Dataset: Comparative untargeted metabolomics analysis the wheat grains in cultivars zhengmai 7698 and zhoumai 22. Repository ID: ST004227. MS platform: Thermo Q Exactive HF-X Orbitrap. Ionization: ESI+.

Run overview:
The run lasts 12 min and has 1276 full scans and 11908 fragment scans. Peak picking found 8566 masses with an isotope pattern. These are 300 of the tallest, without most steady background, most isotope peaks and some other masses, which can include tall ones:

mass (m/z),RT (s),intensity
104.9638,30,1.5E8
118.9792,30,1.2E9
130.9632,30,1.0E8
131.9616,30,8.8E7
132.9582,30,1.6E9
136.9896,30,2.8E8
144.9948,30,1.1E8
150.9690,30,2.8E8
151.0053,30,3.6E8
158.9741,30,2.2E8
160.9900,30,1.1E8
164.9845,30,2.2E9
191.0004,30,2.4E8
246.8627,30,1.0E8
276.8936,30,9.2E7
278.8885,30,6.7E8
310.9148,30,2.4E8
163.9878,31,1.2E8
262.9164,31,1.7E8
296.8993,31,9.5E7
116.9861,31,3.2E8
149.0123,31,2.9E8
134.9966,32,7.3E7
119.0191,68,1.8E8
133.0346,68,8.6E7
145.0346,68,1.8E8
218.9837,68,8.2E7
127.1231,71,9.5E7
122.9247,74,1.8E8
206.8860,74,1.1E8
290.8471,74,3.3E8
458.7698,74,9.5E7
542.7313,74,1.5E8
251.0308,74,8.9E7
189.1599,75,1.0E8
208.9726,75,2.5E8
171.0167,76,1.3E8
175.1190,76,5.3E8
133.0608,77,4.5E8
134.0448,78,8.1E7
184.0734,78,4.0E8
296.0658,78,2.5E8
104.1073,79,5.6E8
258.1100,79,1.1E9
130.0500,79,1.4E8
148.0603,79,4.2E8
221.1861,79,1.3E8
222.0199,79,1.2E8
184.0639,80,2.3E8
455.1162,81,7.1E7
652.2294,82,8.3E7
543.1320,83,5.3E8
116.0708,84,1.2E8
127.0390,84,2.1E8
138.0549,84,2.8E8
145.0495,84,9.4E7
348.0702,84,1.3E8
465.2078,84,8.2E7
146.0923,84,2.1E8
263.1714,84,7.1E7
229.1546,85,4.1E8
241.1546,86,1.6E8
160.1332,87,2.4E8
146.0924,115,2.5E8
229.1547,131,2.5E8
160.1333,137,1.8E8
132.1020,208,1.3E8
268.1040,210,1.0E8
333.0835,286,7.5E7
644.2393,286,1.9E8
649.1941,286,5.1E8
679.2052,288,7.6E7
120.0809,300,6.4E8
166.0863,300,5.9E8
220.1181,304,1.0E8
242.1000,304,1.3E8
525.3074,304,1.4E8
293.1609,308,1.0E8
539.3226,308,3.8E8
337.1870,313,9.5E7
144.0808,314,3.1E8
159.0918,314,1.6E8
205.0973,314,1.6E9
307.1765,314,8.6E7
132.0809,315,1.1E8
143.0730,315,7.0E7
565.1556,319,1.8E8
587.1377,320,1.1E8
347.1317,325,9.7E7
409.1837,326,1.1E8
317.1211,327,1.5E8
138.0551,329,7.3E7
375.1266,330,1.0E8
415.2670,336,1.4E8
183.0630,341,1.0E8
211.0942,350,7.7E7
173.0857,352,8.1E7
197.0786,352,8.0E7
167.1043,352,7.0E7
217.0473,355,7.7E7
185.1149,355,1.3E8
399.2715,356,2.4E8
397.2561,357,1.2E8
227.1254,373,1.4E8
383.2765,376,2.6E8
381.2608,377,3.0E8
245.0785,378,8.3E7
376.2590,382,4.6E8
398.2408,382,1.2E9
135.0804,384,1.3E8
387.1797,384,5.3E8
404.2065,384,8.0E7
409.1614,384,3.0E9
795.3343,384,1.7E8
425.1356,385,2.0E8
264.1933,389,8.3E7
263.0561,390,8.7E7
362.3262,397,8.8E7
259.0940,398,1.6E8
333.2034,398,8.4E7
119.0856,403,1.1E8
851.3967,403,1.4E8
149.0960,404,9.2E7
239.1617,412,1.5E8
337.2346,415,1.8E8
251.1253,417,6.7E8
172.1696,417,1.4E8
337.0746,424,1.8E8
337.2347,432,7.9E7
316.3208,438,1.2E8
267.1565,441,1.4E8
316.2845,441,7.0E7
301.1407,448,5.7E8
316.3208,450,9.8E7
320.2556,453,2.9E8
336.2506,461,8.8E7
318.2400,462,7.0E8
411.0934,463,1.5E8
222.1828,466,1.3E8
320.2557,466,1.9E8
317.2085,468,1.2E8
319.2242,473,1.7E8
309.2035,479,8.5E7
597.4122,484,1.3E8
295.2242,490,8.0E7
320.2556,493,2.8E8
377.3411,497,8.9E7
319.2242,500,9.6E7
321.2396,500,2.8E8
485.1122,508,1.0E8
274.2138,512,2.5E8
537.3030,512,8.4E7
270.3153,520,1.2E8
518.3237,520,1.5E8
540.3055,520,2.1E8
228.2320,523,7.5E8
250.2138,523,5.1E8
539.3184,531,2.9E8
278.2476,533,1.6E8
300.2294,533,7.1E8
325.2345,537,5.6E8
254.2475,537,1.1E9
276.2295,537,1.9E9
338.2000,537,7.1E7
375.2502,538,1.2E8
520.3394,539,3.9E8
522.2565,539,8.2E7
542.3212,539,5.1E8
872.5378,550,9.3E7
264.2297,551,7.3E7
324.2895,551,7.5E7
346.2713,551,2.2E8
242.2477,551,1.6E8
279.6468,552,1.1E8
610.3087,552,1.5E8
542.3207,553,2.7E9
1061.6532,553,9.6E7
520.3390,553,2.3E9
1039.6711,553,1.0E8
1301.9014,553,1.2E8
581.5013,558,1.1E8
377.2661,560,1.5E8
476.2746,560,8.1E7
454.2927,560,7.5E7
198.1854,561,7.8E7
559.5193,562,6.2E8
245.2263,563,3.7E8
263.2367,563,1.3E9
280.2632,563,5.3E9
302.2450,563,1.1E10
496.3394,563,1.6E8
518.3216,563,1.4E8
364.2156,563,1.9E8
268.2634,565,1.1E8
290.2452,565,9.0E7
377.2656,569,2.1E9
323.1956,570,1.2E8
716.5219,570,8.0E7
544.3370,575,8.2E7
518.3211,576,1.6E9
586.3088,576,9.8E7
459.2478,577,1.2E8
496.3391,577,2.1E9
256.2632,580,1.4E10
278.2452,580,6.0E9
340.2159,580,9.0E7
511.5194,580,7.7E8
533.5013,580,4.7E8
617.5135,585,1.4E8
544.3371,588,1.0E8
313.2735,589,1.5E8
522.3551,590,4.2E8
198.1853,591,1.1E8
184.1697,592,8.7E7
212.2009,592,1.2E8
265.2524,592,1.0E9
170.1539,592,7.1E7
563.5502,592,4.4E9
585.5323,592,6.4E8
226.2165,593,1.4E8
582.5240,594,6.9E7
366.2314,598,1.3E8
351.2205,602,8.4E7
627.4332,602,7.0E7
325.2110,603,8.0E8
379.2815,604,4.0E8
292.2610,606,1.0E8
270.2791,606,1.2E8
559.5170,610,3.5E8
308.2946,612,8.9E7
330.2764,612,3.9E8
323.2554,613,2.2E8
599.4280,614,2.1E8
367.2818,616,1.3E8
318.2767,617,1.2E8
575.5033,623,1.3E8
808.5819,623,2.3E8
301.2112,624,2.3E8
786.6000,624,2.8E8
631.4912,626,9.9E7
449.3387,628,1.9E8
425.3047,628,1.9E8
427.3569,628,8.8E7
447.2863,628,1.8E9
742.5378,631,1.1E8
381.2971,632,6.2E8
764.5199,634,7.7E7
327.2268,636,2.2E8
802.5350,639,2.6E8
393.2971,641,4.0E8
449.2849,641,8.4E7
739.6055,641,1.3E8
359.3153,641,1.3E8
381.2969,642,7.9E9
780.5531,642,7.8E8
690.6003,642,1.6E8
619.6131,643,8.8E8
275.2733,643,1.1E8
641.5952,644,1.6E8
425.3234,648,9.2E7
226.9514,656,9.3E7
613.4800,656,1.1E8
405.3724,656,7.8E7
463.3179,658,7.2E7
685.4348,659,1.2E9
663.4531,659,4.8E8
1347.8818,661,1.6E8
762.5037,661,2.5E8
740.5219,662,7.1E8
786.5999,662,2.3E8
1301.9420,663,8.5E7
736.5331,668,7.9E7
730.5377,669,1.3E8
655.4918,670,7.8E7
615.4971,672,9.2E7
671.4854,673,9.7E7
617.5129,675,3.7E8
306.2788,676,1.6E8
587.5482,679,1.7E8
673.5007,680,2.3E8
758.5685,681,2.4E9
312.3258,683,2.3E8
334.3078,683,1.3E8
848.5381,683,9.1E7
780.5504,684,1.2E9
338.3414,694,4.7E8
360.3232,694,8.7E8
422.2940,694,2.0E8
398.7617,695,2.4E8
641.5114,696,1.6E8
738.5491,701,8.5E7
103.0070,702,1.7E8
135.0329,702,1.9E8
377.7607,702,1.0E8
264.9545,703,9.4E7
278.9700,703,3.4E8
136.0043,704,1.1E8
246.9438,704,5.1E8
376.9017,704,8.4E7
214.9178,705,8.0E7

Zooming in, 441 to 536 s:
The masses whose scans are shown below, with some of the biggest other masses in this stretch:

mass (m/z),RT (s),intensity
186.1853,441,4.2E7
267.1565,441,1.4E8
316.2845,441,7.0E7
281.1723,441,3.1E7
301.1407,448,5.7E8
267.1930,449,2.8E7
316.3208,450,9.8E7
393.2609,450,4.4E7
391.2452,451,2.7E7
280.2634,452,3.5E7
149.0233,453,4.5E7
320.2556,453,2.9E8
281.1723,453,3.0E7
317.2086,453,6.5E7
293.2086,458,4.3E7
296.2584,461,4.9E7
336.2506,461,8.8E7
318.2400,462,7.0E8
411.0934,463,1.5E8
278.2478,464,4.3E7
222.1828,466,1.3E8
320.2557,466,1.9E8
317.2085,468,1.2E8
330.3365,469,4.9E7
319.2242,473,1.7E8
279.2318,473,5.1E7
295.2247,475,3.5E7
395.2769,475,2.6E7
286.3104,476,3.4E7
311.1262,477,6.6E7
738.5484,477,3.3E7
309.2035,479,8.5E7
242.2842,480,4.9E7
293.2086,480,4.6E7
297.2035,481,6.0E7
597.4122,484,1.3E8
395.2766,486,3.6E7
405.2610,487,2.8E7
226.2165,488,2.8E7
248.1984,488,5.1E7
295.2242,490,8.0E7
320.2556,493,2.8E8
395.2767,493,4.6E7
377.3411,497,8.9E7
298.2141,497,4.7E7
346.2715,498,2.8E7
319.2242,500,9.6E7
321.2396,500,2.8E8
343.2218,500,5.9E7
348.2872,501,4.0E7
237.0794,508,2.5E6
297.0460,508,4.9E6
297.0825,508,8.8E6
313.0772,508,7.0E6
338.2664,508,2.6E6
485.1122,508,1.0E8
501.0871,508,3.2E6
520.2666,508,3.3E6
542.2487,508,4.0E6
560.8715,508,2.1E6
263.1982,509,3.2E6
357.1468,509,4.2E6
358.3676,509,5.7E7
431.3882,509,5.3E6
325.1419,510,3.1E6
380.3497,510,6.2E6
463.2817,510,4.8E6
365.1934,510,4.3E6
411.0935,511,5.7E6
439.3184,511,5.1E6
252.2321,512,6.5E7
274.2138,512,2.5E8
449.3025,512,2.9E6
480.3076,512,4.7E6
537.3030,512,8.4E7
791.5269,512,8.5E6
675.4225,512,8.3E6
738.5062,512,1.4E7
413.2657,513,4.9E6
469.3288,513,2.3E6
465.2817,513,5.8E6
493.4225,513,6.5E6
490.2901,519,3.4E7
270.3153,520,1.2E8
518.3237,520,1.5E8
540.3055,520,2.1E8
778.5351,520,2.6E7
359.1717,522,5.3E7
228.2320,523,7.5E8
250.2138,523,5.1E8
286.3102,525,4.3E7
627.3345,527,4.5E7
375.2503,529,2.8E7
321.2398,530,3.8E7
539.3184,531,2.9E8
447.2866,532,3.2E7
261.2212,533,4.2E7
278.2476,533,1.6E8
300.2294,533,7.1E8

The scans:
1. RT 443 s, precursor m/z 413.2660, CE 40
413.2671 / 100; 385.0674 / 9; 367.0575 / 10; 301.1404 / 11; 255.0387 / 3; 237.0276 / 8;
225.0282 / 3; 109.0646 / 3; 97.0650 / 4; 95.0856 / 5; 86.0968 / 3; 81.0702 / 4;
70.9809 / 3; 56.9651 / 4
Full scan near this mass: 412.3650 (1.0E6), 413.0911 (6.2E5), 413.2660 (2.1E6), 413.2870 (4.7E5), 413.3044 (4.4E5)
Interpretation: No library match. No confident formula. Low-mass fragments fit 97.0650 C6H9O+, 95.0856 C7H11+, 86.0968 C5H12N+, 81.0702 C6H9+. The spectrum may be mixed.

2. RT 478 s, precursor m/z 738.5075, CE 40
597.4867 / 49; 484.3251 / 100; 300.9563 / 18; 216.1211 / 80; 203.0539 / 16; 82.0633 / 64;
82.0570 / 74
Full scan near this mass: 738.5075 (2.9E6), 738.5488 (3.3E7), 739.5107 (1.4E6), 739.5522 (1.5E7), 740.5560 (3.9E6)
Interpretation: The ion is C41H73NO8P+. A better scan would help confirm this. The spectrum may be mixed.

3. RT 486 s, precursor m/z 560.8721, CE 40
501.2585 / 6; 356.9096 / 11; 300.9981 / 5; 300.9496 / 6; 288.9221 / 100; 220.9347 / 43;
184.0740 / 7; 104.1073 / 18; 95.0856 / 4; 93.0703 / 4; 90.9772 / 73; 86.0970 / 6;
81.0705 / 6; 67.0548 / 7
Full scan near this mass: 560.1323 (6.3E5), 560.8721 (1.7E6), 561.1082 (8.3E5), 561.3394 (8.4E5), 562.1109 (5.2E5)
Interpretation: Reads as inorganic or metal-containing ion. The spectrum may be mixed.

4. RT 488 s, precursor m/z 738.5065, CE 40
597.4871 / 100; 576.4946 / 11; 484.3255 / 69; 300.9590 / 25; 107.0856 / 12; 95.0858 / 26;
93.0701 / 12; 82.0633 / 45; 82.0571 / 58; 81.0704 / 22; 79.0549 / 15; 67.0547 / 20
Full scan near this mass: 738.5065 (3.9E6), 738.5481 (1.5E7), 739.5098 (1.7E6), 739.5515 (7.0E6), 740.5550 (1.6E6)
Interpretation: Fragment formulas: 95.0858 C7H11+, 81.0704 C6H9+, 79.0549 C6H7+, 67.0547 C5H7+. The ion is C41H73NO8P+. The spectrum may be mixed.

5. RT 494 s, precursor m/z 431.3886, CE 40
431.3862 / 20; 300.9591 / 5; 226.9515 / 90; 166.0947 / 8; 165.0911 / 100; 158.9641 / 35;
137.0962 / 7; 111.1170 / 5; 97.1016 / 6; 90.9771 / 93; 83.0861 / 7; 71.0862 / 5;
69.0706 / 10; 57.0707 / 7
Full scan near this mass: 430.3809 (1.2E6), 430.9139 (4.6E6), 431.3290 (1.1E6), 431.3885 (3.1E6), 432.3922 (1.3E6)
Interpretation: Assigned ions: 165.0911 C10H13O2+, 69.0706 C5H9+. Likely alpha-Tocopherol, Cc1c(C)c2c(c(C)c1O)CCC(C)(CCCC(C)CCCC(C)CCCC(C)C)O2 or a close isomer (C29H50O2, [M+H]+). Some main peaks are unassigned, so the spectrum may be mixed. The spectrum may be mixed.

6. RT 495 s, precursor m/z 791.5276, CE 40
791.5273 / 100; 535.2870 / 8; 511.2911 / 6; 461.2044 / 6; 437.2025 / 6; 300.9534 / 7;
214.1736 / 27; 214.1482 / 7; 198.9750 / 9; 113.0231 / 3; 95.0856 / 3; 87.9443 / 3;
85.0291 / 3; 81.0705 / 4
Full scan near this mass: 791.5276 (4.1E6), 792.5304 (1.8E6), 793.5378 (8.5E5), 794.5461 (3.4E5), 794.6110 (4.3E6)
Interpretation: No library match. No confident formula. Low-mass fragments fit 113.0231 C5H5O3+, 95.0856 C7H11+, 85.0291 C4H5O2+, 81.0705 C6H9+.

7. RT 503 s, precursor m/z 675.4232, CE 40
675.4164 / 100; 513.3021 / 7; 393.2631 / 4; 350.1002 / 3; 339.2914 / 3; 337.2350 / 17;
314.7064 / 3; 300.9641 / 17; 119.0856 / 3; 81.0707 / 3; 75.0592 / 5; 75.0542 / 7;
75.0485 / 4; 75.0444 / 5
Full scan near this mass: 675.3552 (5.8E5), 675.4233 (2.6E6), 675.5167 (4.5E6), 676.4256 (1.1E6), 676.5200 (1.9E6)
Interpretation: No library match. No confident formula. Low-mass fragments fit 119.0856 C9H11+, 81.0707 C6H9+, 75.0444 C3H7O2+. The spectrum may be mixed.

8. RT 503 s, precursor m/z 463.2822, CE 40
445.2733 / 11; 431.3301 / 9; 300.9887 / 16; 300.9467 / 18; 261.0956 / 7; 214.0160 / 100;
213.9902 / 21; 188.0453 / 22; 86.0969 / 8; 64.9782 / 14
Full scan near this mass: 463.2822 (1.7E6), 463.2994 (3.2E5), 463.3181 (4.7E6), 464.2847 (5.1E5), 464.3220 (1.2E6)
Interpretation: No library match. No confident formula. Low-mass fragments fit 86.0969 C5H12N+. The spectrum may be mixed.

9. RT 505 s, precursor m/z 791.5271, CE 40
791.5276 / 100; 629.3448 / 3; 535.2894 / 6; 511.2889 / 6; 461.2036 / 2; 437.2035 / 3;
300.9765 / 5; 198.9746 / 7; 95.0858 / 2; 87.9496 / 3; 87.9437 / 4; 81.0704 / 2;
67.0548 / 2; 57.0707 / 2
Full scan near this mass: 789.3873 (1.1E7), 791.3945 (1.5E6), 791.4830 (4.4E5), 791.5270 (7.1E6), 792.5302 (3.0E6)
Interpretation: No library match. No confident formula. Low-mass fragments fit 95.0858 C7H11+, 81.0704 C6H9+, 67.0548 C5H7+, 57.0707 C4H9+.

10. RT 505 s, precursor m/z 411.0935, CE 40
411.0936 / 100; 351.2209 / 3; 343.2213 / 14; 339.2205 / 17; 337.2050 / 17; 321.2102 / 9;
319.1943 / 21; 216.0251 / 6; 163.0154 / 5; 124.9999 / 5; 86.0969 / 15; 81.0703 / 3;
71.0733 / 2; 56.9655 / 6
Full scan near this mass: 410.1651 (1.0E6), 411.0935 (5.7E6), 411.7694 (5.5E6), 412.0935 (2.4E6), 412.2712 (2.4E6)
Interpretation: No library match. No confident formula. Low-mass fragments fit 86.0969 C5H12N+, 81.0703 C6H9+. The spectrum may be mixed.

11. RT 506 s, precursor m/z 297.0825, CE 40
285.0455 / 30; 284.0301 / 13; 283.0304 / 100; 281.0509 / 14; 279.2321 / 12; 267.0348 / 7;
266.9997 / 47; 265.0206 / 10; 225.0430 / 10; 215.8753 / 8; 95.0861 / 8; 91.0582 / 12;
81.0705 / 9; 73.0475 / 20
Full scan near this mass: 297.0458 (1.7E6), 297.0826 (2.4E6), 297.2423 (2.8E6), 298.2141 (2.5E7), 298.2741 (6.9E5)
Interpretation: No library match. No confident formula. Low-mass fragments fit 95.0861 C7H11+, 81.0705 C6H9+. The spectrum may be mixed.

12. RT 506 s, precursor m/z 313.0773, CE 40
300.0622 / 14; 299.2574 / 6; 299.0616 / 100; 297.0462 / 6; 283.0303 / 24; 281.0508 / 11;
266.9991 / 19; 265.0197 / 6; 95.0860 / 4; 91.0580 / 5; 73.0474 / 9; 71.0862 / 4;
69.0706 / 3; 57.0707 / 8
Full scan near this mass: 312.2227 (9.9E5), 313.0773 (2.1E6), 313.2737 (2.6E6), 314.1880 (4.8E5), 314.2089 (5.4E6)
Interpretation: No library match. No confident formula. Low-mass fragments fit 57.0707 C4H9+. The spectrum may be mixed.

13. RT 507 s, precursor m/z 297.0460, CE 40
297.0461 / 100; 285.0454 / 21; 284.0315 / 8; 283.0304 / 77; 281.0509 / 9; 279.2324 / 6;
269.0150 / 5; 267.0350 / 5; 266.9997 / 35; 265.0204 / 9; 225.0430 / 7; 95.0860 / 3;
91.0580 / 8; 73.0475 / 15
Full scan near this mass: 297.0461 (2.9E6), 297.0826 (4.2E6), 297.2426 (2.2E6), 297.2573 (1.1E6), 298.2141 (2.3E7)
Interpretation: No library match. Ranked ion formulas (unconfirmed): C13H14ClN2O2S+, score 0.73; C10H17O6S2+, score 0.16; C12H14N2O3PS+, score 0.10. The first would be C13H13ClN2O2S as [M+H]+. Under C13H14ClN2O2S+: fragment formulas: 283.0304 C12H12ClN2O2S+, 266.9997 C11H8ClN2O2S+, 265.0204 C12H10ClN2OS+, 225.0430 C10H10ClN2O2+. The spectrum may be mixed.

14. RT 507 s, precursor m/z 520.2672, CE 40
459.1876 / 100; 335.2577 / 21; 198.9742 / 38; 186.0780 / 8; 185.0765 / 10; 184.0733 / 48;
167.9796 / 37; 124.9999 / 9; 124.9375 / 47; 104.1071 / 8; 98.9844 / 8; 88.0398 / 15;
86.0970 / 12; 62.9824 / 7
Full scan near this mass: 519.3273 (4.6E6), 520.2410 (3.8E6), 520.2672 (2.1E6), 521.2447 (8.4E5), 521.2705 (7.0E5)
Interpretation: Fragment formulas: 335.2577 C21H35O3+, 184.0733 C5H15NO4P+, 88.0398 C3H6NO2+, 86.0970 C5H12N+. Tentative composition C24H43NO9P+. The spectrum may be mixed.

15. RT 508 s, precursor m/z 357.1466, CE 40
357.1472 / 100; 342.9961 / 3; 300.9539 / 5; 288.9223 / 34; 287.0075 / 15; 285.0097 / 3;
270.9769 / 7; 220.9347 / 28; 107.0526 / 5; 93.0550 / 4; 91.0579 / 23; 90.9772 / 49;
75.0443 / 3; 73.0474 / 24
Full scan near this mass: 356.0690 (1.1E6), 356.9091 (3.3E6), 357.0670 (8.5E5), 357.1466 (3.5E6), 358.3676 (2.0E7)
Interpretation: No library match. No confident formula. Low-mass fragments fit 93.0550 C3H9O3+, 75.0443 C3H7O2+. The spectrum may be mixed.

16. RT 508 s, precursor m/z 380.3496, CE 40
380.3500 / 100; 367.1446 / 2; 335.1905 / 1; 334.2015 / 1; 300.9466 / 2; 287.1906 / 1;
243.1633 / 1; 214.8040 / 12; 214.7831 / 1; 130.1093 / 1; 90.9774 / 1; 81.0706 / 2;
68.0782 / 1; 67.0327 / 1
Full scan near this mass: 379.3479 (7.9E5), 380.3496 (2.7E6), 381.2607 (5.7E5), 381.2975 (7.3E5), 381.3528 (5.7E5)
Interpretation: The ion is C22H47NNaO2+. This ion alone may not settle the call.

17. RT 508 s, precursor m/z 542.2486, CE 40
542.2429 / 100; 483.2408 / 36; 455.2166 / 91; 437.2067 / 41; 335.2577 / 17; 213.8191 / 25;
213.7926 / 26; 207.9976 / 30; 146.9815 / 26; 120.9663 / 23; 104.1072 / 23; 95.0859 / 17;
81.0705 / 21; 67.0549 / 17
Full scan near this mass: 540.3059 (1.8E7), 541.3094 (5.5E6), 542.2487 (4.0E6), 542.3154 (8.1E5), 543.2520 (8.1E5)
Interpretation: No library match. No confident formula. Low-mass fragments fit 104.1072 C5H14NO+, 95.0859 C7H11+, 81.0705 C6H9+, 67.0549 C5H7+.

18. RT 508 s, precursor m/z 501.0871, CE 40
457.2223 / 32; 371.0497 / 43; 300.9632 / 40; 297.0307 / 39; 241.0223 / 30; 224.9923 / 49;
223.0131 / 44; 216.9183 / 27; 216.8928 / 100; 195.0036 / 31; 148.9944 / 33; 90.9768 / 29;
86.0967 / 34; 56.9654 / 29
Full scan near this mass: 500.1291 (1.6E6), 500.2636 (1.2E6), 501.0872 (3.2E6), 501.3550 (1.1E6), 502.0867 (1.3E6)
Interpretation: Tentative composition C23H21F3KN2O3S+. This ion alone may not settle the call.

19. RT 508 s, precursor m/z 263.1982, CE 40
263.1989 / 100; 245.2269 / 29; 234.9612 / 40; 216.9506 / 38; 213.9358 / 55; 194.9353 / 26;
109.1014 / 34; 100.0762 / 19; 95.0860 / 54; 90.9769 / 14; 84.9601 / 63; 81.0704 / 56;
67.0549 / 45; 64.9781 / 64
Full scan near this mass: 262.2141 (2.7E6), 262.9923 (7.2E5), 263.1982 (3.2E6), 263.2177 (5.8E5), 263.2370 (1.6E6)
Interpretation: Assigned ions: 95.0860 C7H11+, 81.0704 C6H9+. Tentative composition C15H28NaO2+. The spectrum may be mixed.

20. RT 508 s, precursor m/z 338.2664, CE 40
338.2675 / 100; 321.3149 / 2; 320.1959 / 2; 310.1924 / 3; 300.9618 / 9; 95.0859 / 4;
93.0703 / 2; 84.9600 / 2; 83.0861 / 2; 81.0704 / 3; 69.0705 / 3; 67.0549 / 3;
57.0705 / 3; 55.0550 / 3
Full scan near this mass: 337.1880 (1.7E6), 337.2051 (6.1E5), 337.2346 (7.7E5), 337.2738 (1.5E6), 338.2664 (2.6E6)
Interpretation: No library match. No confident formula. Low-mass fragments fit 95.0859 C7H11+, 81.0704 C6H9+, 69.0705 C5H9+, 67.0549 C5H7+, 55.0550 C4H7+.

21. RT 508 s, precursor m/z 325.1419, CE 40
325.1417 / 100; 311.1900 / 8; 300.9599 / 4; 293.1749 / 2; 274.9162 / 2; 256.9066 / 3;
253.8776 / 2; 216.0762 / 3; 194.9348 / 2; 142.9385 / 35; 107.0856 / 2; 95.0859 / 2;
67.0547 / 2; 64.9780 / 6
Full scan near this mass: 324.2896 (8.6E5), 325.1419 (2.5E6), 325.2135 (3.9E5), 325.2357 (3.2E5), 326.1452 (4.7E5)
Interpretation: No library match. No confident formula. Low-mass fragments fit 107.0856 C8H11+, 95.0859 C7H11+, 67.0547 C5H7+.

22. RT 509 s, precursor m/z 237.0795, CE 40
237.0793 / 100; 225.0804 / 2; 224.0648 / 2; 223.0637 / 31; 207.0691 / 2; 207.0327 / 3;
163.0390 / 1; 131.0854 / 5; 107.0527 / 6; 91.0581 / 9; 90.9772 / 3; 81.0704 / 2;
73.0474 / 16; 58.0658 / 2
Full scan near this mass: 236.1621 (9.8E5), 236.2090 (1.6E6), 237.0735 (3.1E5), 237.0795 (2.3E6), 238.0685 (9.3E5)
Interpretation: Reads as siloxane background ion.

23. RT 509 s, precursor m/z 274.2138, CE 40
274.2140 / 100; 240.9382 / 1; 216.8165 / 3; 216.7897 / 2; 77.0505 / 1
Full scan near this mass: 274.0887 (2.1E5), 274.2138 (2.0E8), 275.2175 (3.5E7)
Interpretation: The ion is C16H29NNaO+. This ion alone may not settle the call.

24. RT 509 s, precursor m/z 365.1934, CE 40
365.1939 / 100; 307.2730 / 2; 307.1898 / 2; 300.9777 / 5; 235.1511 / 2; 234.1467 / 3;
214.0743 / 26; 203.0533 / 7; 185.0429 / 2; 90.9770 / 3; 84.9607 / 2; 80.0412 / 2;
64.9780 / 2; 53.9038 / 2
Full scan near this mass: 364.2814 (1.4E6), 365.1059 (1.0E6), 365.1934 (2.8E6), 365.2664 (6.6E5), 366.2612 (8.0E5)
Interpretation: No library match. No confident formula.

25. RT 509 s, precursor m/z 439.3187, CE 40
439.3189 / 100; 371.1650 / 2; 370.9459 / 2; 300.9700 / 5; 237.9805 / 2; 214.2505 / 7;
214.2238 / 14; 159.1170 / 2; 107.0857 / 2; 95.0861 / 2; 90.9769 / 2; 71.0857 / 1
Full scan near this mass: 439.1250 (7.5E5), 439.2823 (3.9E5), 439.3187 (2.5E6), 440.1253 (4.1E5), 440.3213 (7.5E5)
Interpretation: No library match. No confident formula. Low-mass fragments fit 159.1170 C12H15+, 107.0857 C8H11+, 95.0861 C7H11+, 71.0857 C5H11+.

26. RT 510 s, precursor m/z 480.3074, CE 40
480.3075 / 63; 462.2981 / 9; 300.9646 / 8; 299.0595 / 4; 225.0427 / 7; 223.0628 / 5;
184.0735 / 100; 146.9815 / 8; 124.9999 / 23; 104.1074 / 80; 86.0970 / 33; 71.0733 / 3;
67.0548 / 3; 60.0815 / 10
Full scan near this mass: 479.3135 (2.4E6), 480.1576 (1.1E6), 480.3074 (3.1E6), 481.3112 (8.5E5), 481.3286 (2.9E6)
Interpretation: Fragment formulas: 184.0735 C5H15NO4P+, 104.1074 C5H14NO+, 86.0970 C5H12N+. Tentatively the lipid LPC 15:1 (C23H46NO7P, [M+H]+).

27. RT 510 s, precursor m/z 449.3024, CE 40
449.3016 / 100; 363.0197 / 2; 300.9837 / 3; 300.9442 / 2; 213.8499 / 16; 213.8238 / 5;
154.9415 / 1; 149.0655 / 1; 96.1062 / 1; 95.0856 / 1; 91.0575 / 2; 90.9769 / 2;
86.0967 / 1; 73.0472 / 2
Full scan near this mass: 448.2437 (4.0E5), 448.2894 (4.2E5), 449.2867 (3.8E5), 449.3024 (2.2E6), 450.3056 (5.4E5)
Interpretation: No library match. No confident formula. Low-mass fragments fit 95.0856 C7H11+, 86.0967 C5H12N+.

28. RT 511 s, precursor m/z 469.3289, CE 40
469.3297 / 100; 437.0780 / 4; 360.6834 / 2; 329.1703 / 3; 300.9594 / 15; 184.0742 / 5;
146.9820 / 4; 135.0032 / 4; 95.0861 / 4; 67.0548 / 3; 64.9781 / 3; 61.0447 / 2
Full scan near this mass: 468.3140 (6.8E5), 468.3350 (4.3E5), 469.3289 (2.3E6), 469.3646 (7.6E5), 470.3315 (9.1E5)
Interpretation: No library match. No confident formula. Low-mass fragments fit 95.0861 C7H11+, 67.0548 C5H7+.

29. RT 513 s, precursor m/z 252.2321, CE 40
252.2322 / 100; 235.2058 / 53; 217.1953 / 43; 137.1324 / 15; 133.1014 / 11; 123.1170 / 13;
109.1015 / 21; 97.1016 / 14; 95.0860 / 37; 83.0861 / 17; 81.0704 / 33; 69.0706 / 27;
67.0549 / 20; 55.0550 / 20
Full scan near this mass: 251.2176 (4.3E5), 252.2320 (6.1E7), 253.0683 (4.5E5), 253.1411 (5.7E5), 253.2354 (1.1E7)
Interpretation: Fragments: 235.2058 C16H27O+, 217.1953 C16H25+, 95.0860 C7H11+, 81.0704 C6H9+. Tentatively the lipid FA 16:2 amide (C16H29NO, [M+H]+).

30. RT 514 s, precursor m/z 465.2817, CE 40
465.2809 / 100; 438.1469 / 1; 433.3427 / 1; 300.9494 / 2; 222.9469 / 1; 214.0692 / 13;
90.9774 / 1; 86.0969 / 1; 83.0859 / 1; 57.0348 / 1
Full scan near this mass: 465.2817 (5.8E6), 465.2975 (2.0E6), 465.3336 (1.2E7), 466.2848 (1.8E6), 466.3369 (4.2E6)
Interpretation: Tentative composition C24H42NaO7+. Possibly formed in the source. The spectrum may be mixed.

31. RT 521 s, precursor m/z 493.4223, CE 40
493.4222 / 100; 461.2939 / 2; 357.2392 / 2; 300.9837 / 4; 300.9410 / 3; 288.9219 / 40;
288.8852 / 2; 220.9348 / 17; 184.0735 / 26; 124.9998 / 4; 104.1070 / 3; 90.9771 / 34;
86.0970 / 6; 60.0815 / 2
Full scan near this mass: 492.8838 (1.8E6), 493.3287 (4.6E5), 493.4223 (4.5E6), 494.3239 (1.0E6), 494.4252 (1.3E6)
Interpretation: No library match. No confident formula. Low-mass fragments fit 104.1070 C5H14NO+, 86.0970 C5H12N+.

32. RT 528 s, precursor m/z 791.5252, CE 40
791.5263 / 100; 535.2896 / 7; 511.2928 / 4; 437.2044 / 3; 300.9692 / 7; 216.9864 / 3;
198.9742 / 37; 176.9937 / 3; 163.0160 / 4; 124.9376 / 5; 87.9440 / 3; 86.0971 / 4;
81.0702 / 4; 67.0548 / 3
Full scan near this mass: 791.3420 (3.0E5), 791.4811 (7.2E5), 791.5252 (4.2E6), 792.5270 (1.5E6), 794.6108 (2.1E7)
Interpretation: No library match. No confident formula. Low-mass fragments fit 86.0971 C5H12N+, 81.0702 C6H9+, 67.0548 C5H7+.

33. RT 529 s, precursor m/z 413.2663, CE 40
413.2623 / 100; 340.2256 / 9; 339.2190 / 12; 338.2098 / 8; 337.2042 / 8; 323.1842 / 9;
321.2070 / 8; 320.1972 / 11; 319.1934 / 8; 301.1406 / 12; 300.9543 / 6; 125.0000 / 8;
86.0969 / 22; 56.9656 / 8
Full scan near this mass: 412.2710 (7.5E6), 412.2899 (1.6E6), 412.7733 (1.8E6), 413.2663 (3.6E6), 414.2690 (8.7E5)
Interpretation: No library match. No confident formula. Low-mass fragments fit 86.0969 C5H12N+.

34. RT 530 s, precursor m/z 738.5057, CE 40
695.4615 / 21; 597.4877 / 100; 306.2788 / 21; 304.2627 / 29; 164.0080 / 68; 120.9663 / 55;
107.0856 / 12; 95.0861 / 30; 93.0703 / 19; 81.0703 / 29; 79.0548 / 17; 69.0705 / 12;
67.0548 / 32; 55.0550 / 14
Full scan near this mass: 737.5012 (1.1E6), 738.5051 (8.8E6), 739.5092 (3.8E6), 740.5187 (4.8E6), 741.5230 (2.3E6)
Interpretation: Probably PE 34:2, C39H74NO8P, as [M+Na]+. This ion alone may not settle the call.

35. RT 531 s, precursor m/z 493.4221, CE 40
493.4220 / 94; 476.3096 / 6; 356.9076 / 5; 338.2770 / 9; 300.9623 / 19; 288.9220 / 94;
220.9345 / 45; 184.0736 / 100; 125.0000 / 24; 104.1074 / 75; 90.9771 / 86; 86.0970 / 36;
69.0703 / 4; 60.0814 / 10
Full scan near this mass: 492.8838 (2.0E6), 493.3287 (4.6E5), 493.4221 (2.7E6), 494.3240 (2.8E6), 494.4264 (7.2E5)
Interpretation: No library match. No confident formula. Low-mass fragments fit 104.1074 C5H14NO+, 86.0970 C5H12N+, 60.0814 C3H10N+.

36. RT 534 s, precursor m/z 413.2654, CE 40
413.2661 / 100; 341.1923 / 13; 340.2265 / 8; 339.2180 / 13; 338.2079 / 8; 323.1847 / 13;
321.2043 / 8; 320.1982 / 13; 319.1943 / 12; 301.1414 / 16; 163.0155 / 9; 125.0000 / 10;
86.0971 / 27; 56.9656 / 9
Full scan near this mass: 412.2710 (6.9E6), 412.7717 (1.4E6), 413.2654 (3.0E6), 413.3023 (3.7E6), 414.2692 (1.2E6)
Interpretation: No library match. No confident formula. Low-mass fragments fit 86.0971 C5H12N+. The spectrum may be mixed.

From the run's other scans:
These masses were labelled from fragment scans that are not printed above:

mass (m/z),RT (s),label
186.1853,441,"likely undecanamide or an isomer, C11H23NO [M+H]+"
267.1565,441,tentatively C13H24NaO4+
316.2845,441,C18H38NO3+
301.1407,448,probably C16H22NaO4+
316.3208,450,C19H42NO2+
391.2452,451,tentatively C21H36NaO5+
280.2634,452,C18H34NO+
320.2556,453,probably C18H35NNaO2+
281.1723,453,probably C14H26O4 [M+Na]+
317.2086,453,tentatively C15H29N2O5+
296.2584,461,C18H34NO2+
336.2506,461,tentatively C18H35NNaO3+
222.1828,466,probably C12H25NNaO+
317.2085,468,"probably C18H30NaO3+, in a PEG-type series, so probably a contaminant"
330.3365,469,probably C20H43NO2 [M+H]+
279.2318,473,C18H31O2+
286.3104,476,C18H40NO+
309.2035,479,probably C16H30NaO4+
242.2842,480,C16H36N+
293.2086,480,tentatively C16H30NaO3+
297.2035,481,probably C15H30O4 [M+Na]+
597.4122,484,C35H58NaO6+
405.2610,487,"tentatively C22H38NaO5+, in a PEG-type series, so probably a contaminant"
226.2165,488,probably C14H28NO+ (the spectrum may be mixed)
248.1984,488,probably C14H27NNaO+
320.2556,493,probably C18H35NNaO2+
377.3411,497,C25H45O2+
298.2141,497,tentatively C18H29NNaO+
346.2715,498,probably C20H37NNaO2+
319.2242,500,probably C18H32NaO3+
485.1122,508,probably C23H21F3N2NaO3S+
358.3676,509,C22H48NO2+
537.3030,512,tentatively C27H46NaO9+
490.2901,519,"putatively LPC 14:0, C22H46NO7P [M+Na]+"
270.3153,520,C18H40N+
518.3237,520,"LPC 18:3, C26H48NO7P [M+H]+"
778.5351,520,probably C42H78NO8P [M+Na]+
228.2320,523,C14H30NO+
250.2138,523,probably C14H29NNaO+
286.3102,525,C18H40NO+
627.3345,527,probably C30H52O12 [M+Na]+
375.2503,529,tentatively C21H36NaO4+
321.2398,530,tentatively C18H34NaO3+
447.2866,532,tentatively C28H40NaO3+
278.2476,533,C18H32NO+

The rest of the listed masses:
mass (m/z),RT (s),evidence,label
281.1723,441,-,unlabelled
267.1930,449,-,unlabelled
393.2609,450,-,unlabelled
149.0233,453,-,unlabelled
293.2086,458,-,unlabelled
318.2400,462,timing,probably [M+Na]+ of the molecule that gives 296.2584 (C18H33NO2)
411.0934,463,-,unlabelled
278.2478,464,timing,probably [M+H-H2O]+ of the molecule that gives 296.2584 (C18H33NO2)
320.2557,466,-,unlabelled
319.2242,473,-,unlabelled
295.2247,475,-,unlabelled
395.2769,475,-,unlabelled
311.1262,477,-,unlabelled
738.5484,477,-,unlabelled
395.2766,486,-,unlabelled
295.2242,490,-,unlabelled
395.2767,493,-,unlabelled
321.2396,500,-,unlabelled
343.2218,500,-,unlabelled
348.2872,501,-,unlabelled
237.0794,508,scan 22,probably a siloxane background ion
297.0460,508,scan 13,unlabelled
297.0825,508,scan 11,unlabelled
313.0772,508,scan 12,unlabelled
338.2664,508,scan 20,unlabelled
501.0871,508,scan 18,tentatively C23H21F3KN2O3S+
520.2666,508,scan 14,tentatively C24H43NO9P+ (the spectrum may be mixed)
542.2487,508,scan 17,unlabelled
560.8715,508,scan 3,probably an inorganic or metal-containing ion
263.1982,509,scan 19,tentatively C15H28NaO2+ (the spectrum may be mixed)
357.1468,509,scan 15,unlabelled
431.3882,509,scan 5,"likely alpha-Tocopherol or an isomer, C29H50O2 [M+H]+ (the spectrum may be mixed)"
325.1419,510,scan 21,unlabelled
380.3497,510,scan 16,probably C22H47NNaO2+
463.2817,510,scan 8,unlabelled
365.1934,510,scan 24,unlabelled
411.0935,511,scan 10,unlabelled
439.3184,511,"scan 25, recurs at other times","unlabelled (perhaps background, or a peak's tail)"
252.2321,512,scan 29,"tentatively FA 16:2 amide, C16H29NO [M+H]+"
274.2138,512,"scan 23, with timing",probably [M+Na]+ of the molecule that gives 252.2321 (tentatively FA 16:2 amide)
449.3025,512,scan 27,unlabelled
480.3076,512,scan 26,"tentatively LPC 15:1, C23H46NO7P [M+H]+"
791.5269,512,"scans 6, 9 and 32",unlabelled
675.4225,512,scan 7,unlabelled
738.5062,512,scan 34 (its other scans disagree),"likely PE 34:2, C39H74NO8P [M+Na]+"
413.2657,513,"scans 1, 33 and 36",unlabelled
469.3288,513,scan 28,unlabelled
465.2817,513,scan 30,tentatively C24H42NaO7+ (the spectrum may be mixed)
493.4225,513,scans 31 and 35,unlabelled
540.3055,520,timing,probably [M+Na]+ of the molecule that gives 518.3237 (LPC 18:3)
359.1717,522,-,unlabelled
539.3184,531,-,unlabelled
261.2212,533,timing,probably [M+H-NH3]+ of the molecule that gives 278.2476 (C18H31NO)
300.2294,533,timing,probably [M+Na]+ of the molecule that gives 278.2476 (C18H31NO)

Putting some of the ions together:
- At 461 s, 3 masses probably come from one molecule, C18H33NO2: 296.2584 [M+H]+, 318.2400 [M+Na]+ and 278.2478 [M+H-H2O]+.
- At 512 s, 2 masses probably come from one molecule, tentatively FA 16:2 amide (C16H29NO): 252.2321 [M+H]+ and 274.2138 [M+Na]+.
- At 520 s, 2 masses probably come from one molecule, LPC 18:3 (C26H48NO7P): 518.3237 [M+H]+ and 540.3055 [M+Na]+.
- At 533 s, 3 masses probably come from one molecule, C18H31NO: 278.2476 [M+H]+, 300.2294 [M+Na]+ and 261.2212 [M+H-NH3]+.